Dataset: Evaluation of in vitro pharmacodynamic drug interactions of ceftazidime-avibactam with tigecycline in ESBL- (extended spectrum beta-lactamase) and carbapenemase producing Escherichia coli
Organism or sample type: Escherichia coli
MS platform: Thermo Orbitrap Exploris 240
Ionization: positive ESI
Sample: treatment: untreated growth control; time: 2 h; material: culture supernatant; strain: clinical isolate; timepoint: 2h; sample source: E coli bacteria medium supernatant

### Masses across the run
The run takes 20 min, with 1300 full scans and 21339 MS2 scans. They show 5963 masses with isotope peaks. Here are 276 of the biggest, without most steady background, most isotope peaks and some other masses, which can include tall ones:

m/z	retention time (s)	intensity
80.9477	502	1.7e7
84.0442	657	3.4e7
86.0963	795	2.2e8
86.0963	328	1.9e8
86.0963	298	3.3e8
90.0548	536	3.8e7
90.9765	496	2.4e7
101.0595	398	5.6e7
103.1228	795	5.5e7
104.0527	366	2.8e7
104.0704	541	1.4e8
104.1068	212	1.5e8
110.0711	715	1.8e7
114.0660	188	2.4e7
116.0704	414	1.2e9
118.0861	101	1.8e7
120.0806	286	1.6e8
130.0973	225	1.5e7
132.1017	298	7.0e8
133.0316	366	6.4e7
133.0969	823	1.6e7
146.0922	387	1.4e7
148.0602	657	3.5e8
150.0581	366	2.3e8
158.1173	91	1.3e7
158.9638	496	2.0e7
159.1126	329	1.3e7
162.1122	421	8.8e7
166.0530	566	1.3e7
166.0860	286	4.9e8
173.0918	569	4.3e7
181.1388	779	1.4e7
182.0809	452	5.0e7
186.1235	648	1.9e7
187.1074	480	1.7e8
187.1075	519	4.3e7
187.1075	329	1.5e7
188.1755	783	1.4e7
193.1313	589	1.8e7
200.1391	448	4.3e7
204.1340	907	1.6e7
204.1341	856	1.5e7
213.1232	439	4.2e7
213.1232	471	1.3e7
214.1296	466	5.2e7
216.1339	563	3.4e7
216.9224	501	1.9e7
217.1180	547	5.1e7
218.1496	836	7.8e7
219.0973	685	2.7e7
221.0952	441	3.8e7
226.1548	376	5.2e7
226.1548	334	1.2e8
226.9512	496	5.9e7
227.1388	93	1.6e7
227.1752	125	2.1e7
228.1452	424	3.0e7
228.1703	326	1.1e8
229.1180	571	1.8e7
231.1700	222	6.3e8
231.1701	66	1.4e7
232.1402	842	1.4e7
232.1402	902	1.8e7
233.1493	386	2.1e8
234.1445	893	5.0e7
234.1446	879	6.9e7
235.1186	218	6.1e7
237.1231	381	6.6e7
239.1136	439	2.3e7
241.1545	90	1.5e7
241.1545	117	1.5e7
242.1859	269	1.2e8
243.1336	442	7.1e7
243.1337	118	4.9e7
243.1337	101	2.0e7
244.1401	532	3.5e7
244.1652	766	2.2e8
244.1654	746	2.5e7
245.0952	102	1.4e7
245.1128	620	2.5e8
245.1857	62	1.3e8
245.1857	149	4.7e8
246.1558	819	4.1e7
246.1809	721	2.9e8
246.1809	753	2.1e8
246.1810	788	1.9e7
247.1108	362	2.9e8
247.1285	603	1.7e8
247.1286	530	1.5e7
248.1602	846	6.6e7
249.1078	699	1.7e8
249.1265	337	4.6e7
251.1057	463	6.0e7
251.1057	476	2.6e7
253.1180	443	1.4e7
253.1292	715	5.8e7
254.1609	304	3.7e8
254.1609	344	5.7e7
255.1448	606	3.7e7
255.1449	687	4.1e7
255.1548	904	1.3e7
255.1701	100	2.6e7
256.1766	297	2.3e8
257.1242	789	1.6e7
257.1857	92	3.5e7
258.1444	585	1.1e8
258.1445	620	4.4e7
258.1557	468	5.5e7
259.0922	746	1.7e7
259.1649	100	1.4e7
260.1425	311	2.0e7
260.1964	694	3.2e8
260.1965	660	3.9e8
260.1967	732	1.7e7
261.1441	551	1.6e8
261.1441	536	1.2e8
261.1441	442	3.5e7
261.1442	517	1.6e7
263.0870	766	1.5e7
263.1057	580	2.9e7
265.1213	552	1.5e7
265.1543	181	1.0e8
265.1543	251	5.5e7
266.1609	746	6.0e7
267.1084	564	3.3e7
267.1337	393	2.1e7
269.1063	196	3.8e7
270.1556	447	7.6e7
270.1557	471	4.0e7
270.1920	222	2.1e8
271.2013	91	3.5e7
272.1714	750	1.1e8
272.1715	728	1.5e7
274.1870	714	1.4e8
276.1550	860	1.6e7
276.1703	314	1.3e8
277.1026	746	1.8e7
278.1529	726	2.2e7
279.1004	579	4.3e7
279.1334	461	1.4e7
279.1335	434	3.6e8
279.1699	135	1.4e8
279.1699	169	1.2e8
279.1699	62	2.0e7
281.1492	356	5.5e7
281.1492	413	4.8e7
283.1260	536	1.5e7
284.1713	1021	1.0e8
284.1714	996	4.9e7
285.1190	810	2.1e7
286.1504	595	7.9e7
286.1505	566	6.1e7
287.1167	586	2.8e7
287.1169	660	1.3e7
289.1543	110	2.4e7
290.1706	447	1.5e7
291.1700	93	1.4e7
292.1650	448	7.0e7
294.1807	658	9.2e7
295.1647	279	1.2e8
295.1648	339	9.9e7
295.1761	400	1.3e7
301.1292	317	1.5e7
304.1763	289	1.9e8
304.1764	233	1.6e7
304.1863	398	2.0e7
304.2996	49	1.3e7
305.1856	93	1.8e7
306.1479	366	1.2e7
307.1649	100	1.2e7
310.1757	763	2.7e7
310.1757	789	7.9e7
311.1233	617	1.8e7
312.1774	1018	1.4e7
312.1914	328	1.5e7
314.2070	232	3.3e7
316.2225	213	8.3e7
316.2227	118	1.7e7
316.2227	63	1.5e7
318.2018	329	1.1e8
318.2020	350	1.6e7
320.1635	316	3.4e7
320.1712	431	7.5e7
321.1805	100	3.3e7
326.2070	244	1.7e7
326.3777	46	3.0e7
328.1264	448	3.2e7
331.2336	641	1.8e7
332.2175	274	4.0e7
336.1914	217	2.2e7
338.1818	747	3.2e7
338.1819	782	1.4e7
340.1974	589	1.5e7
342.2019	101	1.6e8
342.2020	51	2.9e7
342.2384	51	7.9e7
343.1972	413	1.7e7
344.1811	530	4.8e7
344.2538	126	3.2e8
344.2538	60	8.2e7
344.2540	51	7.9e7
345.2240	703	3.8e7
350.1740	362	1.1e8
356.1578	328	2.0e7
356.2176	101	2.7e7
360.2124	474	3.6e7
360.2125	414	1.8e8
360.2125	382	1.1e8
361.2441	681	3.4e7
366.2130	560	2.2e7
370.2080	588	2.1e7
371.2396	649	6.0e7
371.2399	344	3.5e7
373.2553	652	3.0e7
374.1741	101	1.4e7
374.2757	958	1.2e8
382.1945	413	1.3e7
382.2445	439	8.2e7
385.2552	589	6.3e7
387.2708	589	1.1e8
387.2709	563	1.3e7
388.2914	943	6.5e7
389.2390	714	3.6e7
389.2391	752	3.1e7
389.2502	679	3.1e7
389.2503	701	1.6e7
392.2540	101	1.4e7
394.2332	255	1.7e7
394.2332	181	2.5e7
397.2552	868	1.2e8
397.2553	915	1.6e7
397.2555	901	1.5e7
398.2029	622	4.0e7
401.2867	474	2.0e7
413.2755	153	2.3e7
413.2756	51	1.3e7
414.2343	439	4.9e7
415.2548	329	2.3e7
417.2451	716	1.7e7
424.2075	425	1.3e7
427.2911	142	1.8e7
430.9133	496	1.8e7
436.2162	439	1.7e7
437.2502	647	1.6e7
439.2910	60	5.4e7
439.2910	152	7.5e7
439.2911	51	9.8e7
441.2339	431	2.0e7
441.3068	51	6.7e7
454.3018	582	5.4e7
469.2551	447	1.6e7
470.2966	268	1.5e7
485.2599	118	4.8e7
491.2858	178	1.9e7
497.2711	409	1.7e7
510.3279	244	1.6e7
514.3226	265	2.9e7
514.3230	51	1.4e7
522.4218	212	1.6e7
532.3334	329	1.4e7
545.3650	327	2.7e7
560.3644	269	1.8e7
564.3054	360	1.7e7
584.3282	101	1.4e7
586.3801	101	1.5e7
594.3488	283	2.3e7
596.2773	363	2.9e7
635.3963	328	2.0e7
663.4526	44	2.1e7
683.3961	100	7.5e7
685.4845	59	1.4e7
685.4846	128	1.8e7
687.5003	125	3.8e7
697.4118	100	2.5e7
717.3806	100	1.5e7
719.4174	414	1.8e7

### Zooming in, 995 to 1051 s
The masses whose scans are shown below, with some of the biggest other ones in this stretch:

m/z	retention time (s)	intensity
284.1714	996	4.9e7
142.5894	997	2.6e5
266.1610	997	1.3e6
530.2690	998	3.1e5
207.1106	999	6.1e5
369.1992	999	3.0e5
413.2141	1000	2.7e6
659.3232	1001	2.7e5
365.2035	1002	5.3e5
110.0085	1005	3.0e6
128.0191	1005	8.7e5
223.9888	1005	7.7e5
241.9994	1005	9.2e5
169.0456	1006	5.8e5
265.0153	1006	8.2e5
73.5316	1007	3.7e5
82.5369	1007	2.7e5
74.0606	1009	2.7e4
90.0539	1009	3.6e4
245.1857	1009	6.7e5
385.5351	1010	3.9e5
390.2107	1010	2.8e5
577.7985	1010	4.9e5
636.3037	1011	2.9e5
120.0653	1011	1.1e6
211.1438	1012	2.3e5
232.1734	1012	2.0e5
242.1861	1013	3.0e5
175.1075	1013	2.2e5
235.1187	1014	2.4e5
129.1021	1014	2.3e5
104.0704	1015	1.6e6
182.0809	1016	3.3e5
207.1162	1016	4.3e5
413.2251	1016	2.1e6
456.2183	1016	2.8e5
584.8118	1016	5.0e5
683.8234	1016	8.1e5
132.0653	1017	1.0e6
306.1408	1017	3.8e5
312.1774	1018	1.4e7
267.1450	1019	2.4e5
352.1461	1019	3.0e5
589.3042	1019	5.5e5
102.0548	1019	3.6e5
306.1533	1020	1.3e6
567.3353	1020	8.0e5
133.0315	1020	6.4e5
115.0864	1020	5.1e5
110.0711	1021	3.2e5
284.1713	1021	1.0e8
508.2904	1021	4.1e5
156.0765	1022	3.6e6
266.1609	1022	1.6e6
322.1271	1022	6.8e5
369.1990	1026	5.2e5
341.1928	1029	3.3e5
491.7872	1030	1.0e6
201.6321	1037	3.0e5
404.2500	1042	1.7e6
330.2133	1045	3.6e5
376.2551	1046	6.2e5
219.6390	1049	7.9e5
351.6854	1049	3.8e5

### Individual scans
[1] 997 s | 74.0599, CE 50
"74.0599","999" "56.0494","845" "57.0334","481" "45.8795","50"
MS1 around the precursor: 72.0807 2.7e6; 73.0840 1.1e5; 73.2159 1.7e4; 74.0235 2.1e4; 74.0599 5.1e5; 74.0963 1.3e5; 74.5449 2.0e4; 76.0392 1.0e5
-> C3H8NO+; most likely C3H7NO as [M+H]+. No structure assigned. Confidence 0.89.
Peaks: 56.0494: C3H6N+ (loss of H2O) | 57.0334: C3H5O+ (loss of NH3) | 74.0599: precursor
Structure candidates for C3H7NO [M+H]+, most likely first: 0.39 Aminoacetone, CC(=O)CN | 0.09 Propanamide, CCC(N)=O | 0.03 2-aminoprop-2-en-1-ol, C=C(N)CO | 0.49 other

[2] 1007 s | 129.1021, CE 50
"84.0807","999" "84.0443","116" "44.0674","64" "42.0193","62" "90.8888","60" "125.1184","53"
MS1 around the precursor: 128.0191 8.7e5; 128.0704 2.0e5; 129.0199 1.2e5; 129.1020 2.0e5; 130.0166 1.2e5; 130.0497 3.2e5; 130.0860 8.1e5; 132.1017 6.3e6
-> C6H13N2O+; most likely C6H12N2O as [M+H]+. No structure assigned. Confidence 0.95.
Peaks: 84.0443: C4H6NO+ (loss of C2H7N) | 84.0807: C5H10N+ (loss of CH3NO)
Structure candidates for C6H12N2O [M+H]+, most likely first: 0.35 NC1CCCCNC1=O | 0.65 other

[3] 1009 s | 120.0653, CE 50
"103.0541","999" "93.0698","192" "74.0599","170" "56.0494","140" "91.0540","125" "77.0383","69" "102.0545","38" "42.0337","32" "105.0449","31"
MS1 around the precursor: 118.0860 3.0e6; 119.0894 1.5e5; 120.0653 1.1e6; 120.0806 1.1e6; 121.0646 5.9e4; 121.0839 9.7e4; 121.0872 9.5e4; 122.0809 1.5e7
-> The ion is C4H10NO3+. The spectrum may be mixed.

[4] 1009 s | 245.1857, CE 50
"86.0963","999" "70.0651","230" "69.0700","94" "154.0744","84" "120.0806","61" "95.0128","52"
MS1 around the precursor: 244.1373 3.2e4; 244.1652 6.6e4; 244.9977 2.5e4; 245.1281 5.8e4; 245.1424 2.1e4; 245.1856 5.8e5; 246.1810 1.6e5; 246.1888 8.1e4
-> Tentatively H-Leu-Ile-OH, CCC(C)C(NC(=O)C(N)CC(C)C)C(=O)O or a related isomer (C12H24N2O3, [M+H]+). Confidence 0.57.
Peaks: 69.0700: C5H9+ | 70.0651: C4H8N+ | 86.0963: C5H12N+ | 95.0128: C5H3O2+ | 120.0806: C8H10N+

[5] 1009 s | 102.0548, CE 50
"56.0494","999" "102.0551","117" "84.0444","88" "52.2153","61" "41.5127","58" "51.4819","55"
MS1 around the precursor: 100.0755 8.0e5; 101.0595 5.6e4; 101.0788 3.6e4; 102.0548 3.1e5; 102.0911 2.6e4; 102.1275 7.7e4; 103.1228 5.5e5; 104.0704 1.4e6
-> The ion is C4H8NO2+. Possibly formed in the source. Confidence 1.00.
Peaks: 56.0494: C3H6N+ (loss of CH2O2) | 84.0444: C4H6NO+ (loss of H2O) | 102.0551: precursor

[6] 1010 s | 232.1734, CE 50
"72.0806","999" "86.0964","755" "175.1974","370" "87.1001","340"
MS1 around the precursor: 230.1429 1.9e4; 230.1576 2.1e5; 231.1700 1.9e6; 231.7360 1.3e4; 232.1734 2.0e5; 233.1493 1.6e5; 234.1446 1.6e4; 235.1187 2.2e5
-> Tentatively ValylIsoleucine, CCC(C)C(NC(=O)C(N)C(C)C)C(=O)O or a related isomer (C11H22N2O3, [M+H]+). Confidence 0.51. Class: Carboxylic acids and derivatives. The selected precursor is its M+1 isotope peak.

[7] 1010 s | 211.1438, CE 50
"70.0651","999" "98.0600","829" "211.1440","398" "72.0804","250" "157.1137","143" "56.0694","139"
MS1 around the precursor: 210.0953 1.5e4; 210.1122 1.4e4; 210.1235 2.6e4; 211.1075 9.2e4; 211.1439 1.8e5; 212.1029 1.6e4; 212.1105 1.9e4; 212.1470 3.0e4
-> C11H19N2O2+; most likely C11H18N2O2 as [M+H]+. No structure assigned. Confidence 0.85. Class: Carboxylic acids and derivatives.
Peaks: 70.0651: C4H8N+ | 72.0804: C4H10N+ | 98.0600: C5H8NO+ | 211.1440: precursor
Structure candidates for C11H18N2O2 [M+H]+, most likely first: 0.34 Cyclo(proline-leucine), CC(C)CC1NC(=O)C2CCCN2C1=O | 0.66 other

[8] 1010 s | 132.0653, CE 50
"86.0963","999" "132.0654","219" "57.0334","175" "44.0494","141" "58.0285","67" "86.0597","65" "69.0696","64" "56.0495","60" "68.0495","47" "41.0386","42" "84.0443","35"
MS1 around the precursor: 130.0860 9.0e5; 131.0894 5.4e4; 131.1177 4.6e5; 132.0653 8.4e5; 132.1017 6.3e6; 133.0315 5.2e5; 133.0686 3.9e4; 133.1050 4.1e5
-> The ion is C5H10NO3+. Some main peaks are unassigned, so the spectrum may be mixed. The spectrum may be mixed.

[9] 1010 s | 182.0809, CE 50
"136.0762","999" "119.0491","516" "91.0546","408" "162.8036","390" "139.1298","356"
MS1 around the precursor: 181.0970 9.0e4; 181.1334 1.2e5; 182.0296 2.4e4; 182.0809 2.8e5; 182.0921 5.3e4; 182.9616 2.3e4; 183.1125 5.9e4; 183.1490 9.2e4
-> C9H12NO3+; most likely C9H11NO3 as [M+H]+. No structure assigned. Confidence 0.87.
Peaks: 91.0546: C7H7+ (loss of C2H5NO3) | 119.0491: C8H7O+ (loss of CH5NO2) | 136.0762: C8H10NO+ (loss of CH2O2)

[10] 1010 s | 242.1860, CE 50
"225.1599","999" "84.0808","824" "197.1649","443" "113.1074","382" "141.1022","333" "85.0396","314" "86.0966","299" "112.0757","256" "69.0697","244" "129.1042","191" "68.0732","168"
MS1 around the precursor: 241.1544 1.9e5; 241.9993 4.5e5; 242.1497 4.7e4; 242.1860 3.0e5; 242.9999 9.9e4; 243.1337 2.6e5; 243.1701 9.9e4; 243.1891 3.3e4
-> C12H24N3O2+; most likely C12H23N3O2 as [M+H]+. No structure assigned. Confidence 0.74. The spectrum may be mixed.
Peaks: 69.0697: C5H9+ | 84.0808: C5H10N+ | 85.0396: C3H5N2O+ | 86.0966: C5H12N+ | 112.0757: C6H10NO+ | 113.1074: C6H13N2+ | 141.1022: C7H13N2O+ | 197.1649: C11H21N2O+ (loss of CH3NO) | 225.1599: C12H21N2O2+ (loss of NH3)
Structure candidates for C12H23N3O2 [M+H]+, most likely first: 0.23 3-(4-aminobutyl)-6-(2-methylpropyl)piperazine-2,5-dione, CC(C)CC1NC(=O)C(CCCCN)NC1=O | 0.04 3-(4-aminobutyl)-6-[(2S)-butan-2-yl]piperazine-2,5-dione, CCC(C)C1NC(=O)C(CCCCN)NC1=O (in silico) | 0.73 other

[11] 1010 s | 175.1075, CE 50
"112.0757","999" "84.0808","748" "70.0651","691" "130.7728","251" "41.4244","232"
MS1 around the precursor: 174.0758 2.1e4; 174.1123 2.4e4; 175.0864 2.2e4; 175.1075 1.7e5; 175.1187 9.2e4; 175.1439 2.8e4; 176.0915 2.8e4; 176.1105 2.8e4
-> The ion is C7H15N2O3+. Confidence 0.99. Class: Carboxylic acids and derivatives.
Peaks: 70.0651: C4H8N+ | 84.0808: C5H10N+ (loss of C2H5NO3) | 112.0757: C6H10NO+ (loss of CH5NO2)
Structure candidates for C7H14N2O3 [M+H]+, most likely first: 0.20 N-epsilon-Formyl-L-lysine, NC(CCCCNC=O)C(=O)O | 0.80 other

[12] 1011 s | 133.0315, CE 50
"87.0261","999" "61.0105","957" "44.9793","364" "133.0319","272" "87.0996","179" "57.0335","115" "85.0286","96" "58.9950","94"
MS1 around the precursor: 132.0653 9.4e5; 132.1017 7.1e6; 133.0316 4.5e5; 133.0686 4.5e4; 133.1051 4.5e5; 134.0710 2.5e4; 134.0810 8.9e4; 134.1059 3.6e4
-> C5H9O2S+; most likely C5H8O2S as [M+H]+. No structure assigned. Confidence 0.73. The spectrum may be mixed.
Peaks: 44.9793: CHS+ (loss of C4H8O2) | 57.0335: C3H5O+ (loss of C2H4OS) | 58.9950: C2H3S+ (loss of C3H6O2) | 61.0105: C2H5S+ (loss of C3H4O2) | 85.0286: C4H5O2+ (loss of CH4S) | 87.0261: C4H7S+ (loss of CH2O2) | 133.0319: precursor
Structure candidates for C5H8O2S [M+H]+, most likely first: 0.19 3-methylsulfanyloxolan-2-one, CSC1CCOC1=O | 0.81 other

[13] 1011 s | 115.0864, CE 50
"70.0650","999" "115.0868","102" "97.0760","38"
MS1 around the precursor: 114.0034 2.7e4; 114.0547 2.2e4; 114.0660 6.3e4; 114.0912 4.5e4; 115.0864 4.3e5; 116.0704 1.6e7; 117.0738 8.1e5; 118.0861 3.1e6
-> The ion is C5H11N2O+. Confidence 1.00. Class: Carboxylic acids and derivatives.
Peaks: 70.0650: C4H8N+ (loss of CH3NO) | 115.0868: precursor

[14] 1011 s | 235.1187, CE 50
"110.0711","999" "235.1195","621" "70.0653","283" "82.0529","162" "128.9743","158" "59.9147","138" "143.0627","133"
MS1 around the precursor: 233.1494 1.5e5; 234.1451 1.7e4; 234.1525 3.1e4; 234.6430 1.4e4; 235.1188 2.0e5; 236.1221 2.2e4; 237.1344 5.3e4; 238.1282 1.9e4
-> [M+H]+ of C11H14N4O2, probably Cyclo(his-pro), O=C1C(Cc2cnc[nH]2)N=C(O)C2CCCN12. Confidence 0.82.
Peaks: 70.0653: C4H8N+ pyrrolinium (proline/pyrrolidine immonium) | 110.0711: C5H8N3+ histidine immonium | 235.1195: precursor
Structure candidates for C11H14N4O2 [M+H]+, most likely first: 0.82 Cyclo(his-pro), O=C1C(Cc2cnc[nH]2)N=C(O)C2CCCN12 | 0.18 other

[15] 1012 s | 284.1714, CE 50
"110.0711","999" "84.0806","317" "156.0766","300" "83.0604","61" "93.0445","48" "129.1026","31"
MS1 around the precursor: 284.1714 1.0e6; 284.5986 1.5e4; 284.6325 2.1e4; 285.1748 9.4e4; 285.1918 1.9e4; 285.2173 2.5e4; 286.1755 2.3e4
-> Tentatively Histidinyl-Lysine, NCCCCC(NC(=O)C(N)Cc1c[nH]cn1)C(=O)O or a related isomer (C12H21N5O3, [M+H]+). Confidence 0.51. Class: Carboxylic acids and derivatives.
Peaks: 83.0604: C4H7N2+ | 84.0806: C5H10N+ | 93.0445: C5H5N2+ | 110.0711: C5H8N3+ | 156.0766: C6H10N3O2+
Structure candidates for C12H21N5O3 [M+H]+, most likely first: 0.33 Histidinyl-Lysine, NCCCCC(NC(=O)C(N)Cc1c[nH]cn1)C(=O)O | 0.14 lysylhistidine, NCCCCC(N)C(=O)NC(Cc1cnc[nH]1)C(=O)O | 0.53 other

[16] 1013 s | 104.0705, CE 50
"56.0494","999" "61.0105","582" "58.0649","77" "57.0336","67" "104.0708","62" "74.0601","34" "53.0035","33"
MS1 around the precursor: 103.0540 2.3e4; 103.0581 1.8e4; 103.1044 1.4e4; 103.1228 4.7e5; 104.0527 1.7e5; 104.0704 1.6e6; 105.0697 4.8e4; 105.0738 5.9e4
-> C4H10NO2+; most likely C4H9NO2 as [M+H]+. No structure assigned. Confidence 0.86.
Peaks: 56.0494: C3H6N+ (loss of CH4O2) | 57.0336: C3H5O+ (loss of CH5NO) | 58.0649: C3H8N+ (loss of CH2O2) | 104.0708: precursor
Structure candidates for C4H9NO2 [M+H]+, most likely first: 0.11 (3-aminooxetan-3-yl)methanol, NC1(CO)COC1 | 0.89 other

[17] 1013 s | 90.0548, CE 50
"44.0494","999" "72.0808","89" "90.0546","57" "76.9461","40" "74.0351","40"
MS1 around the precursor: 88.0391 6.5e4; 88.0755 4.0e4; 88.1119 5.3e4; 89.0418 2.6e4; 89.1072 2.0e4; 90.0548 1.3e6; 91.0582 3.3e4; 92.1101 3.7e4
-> Tentatively Sarcosine, CNCC(=O)O or a related isomer (C3H7NO2, [M+H]+). Confidence 0.53.
Peaks: 44.0494: C2H6N+ (loss of CH2O2) | 90.0546: precursor
Structure candidates for C3H7NO2 [M+H]+, most likely first: 0.37 Sarcosine, CNCC(=O)O | 0.63 other

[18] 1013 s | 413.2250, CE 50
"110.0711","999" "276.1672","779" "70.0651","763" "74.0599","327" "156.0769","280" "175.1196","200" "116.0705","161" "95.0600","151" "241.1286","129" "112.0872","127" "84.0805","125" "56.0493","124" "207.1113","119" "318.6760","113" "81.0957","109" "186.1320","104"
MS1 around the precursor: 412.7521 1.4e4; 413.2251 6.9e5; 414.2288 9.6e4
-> Tentatively CC(O)C(N)C(=O)NC(CCCN=C(N)N)C(=O)NC(Cc1cnc[nH]1)C(=O)O or a related isomer (C16H28N8O5, [M+H]+). Confidence 0.54.
Peaks: 56.0493: C3H6N+ | 70.0651: C4H8N+ | 74.0599: C3H8NO+ | 84.0805: C5H10N+ | 95.0600: C5H7N2+ | 110.0711: C5H8N3+ | 112.0872: C5H10N3+ | 116.0705: C5H10NO2+ | 156.0769: C6H10N3O2+ | 175.1196: C6H15N4O2+ | 207.1113: C9H13N5O+• | 241.1286: C10H17N4O3+ | 276.1672: C10H22N5O4+

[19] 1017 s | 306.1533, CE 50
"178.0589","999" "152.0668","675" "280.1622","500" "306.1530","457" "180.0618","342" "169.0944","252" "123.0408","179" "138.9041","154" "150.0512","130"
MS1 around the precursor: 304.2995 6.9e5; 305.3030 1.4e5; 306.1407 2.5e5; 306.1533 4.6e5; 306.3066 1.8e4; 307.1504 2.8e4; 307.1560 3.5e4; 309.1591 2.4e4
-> Appears at about the same time as scan 15, and the two masses fit one molecule, C12H21N5O3, as [M+H]+ there and [M+Na]+ here. That would make the ion C12H21N5NaO3+.
Peaks: 123.0408: C5H8NaO2+ | 169.0944: C6H14N2NaO2+ | 178.0589: C6H9N3NaO2+ | 306.1530: precursor
Structure candidates for C12H21N5O3 [M+Na]+, most likely first: 0.28 lysylhistidine, NCCCCC(N)C(=O)NC(Cc1cnc[nH]1)C(=O)O | 0.06 Histidinyl-Lysine, NCCCCC(NC(=O)C(N)Cc1c[nH]cn1)C(=O)O | 0.66 other

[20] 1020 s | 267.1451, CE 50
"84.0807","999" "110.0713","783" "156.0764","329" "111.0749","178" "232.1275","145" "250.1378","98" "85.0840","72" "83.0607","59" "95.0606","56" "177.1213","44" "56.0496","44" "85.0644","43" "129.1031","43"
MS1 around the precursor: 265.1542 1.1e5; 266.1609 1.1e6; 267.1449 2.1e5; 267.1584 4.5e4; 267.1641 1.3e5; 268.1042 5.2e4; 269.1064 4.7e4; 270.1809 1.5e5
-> C12H19N4O3+; most likely C12H18N4O3 as [M+H]+. No structure assigned. Confidence 0.95.
Peaks: 56.0496: C3H6N+ | 83.0607: C4H7N2+ | 84.0807: C5H10N+ | 85.0644: C5H9O+ | 95.0606: C5H7N2+ | 110.0713: C5H8N3+ | 156.0764: C6H10N3O2+
Structure candidates for C12H18N4O3 [M+H]+, most likely first: 0.19 O=C(O)C(Cc1cnc[nH]1)NC(=O)C1CCCCN1 (in silico) | 0.81 other

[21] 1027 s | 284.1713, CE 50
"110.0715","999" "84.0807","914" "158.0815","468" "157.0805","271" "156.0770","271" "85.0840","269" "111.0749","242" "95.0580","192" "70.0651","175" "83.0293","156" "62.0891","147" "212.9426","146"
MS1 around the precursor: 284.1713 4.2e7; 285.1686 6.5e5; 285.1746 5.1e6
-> Elutes with scan 20, and the two masses fit one molecule, C12H18N4O3, as [M+H]+ there and [M+NH4]+ here. The ion is then C12H22N5O3+.
Peaks: 70.0651: C4H8N+ | 84.0807: C5H10N+ | 110.0715: C5H8N3+ | 156.0770: C6H10N3O2+ | 158.0815: C7H12NO3+
Structure candidates for C12H21N5O3 [M+H]+, most likely first: 0.45 lysylhistidine, NCCCCC(N)C(=O)NC(Cc1cnc[nH]1)C(=O)O | 0.05 Histidinyl-Lysine, NCCCCC(NC(=O)C(N)Cc1c[nH]cn1)C(=O)O | 0.50 other

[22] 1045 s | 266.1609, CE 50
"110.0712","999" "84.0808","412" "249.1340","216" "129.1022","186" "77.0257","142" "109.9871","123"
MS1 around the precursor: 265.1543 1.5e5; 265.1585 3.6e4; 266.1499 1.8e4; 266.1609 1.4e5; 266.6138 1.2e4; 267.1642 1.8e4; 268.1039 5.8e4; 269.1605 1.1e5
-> The ion is C12H20N5O2+. Confidence 0.95.
Peaks: 77.0257: C5H3N+• | 84.0808: C5H10N+ | 110.0712: C5H8N3+ | 129.1022: C6H13N2O+ | 249.1340: C12H17N4O2+ (loss of NH3)

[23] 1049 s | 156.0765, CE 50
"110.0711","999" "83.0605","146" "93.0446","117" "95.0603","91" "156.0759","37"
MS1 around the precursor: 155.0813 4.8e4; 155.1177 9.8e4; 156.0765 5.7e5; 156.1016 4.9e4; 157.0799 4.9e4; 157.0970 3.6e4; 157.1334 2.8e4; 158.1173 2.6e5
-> The ion is C6H10N3O2+. Possibly formed in the source. Confidence 1.00.
Peaks: 83.0605: C4H7N2+ (loss of C2H3NO2) | 93.0446: C5H5N2+ (loss of CH5NO2) | 95.0603: C5H7N2+ (loss of CH3NO2) | 110.0711: C5H8N3+ (loss of CH2O2) | 156.0759: precursor

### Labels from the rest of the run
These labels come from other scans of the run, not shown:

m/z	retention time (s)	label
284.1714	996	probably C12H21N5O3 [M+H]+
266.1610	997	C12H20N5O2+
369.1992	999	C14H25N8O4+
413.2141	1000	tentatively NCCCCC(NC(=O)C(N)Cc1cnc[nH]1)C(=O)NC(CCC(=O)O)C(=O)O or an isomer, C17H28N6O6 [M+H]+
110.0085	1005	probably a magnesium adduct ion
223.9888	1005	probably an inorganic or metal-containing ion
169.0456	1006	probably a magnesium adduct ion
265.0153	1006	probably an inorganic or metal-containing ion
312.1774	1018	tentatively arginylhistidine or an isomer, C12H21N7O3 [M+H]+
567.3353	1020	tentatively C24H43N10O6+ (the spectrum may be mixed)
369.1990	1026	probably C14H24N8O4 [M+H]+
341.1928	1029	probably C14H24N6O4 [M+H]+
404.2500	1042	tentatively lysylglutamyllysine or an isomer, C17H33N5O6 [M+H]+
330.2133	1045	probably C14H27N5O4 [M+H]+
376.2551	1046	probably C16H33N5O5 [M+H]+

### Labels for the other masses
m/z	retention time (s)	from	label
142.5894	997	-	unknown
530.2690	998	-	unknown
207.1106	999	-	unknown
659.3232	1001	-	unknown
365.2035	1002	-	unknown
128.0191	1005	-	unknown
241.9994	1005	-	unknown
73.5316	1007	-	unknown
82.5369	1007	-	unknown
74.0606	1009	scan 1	probably C3H7NO [M+H]+
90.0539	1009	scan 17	tentatively Sarcosine or an isomer, C3H7NO2 [M+H]+
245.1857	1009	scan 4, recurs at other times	tentatively H-Leu-Ile-OH or an isomer, C12H24N2O3 [M+H]+ (perhaps background, or a peak's tail)
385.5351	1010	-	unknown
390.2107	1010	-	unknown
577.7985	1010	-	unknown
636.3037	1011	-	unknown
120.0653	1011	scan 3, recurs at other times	probably C4H10NO3+ (the spectrum may be mixed) (perhaps background, or a peak's tail)
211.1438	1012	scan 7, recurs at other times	probably C11H18N2O2 [M+H]+ (perhaps background, or a peak's tail)
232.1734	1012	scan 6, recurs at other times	perhaps an isotope peak of C11H23N2O3+ (perhaps background, or a peak's tail)
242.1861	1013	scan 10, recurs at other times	probably C12H23N3O2 [M+H]+ (the spectrum may be mixed) (perhaps background, or a peak's tail)
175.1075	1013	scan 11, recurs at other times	C7H15N2O3+ (perhaps background, or a peak's tail)
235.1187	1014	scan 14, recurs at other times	likely Cyclo(his-pro), C11H14N4O2 [M+H]+ (perhaps background, or a peak's tail)
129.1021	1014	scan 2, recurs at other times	probably C6H12N2O [M+H]+ (perhaps background, or a peak's tail)
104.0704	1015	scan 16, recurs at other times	probably C4H9NO2 [M+H]+ (perhaps background, or a peak's tail)
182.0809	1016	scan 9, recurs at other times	probably C9H11NO3 [M+H]+ (perhaps background, or a peak's tail)
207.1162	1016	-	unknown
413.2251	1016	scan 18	tentatively CC(O)C(N)C(=O)NC(CCCN=C(N)N)C(=O)NC(Cc1cnc[nH]1)C(=O)O or an isomer, C16H28N8O5 [M+H]+
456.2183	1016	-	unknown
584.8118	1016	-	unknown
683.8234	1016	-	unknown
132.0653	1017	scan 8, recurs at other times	probably C5H10NO3+ (the spectrum may be mixed) (perhaps background, or a peak's tail)
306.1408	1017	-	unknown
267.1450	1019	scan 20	probably C12H18N4O3 [M+H]+
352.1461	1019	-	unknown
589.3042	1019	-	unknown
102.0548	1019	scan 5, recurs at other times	C4H8NO2+ (perhaps background, or a peak's tail)
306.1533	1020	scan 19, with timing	probably [M+Na]+ of the molecule that gives 284.1713 (tentatively Histidinyl-Lysine or an isomer)
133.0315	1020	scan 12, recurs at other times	probably C5H8O2S [M+H]+ (the spectrum may be mixed) (perhaps background, or a peak's tail)
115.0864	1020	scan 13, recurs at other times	C5H11N2O+ (perhaps background, or a peak's tail)
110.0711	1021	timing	probably an in-source fragment of the molecule that gives 284.1713 (tentatively Histidinyl-Lysine or an isomer)
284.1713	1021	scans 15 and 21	tentatively Histidinyl-Lysine or an isomer, C12H21N5O3 [M+H]+
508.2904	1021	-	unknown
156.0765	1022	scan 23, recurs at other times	C6H10N3O2+ (perhaps background, or a peak's tail)
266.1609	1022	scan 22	C12H20N5O2+
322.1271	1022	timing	probably [M+K]+ of the molecule that gives 284.1713 (tentatively Histidinyl-Lysine or an isomer)
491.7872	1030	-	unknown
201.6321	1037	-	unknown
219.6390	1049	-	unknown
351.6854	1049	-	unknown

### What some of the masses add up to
- At 1021 s, 4 masses probably come from one molecule, tentatively Histidinyl-Lysine or an isomer (C12H21N5O3): 284.1713 [M+H]+, 306.1533 [M+Na]+, 322.1271 [M+K]+ and 110.0711 fragment.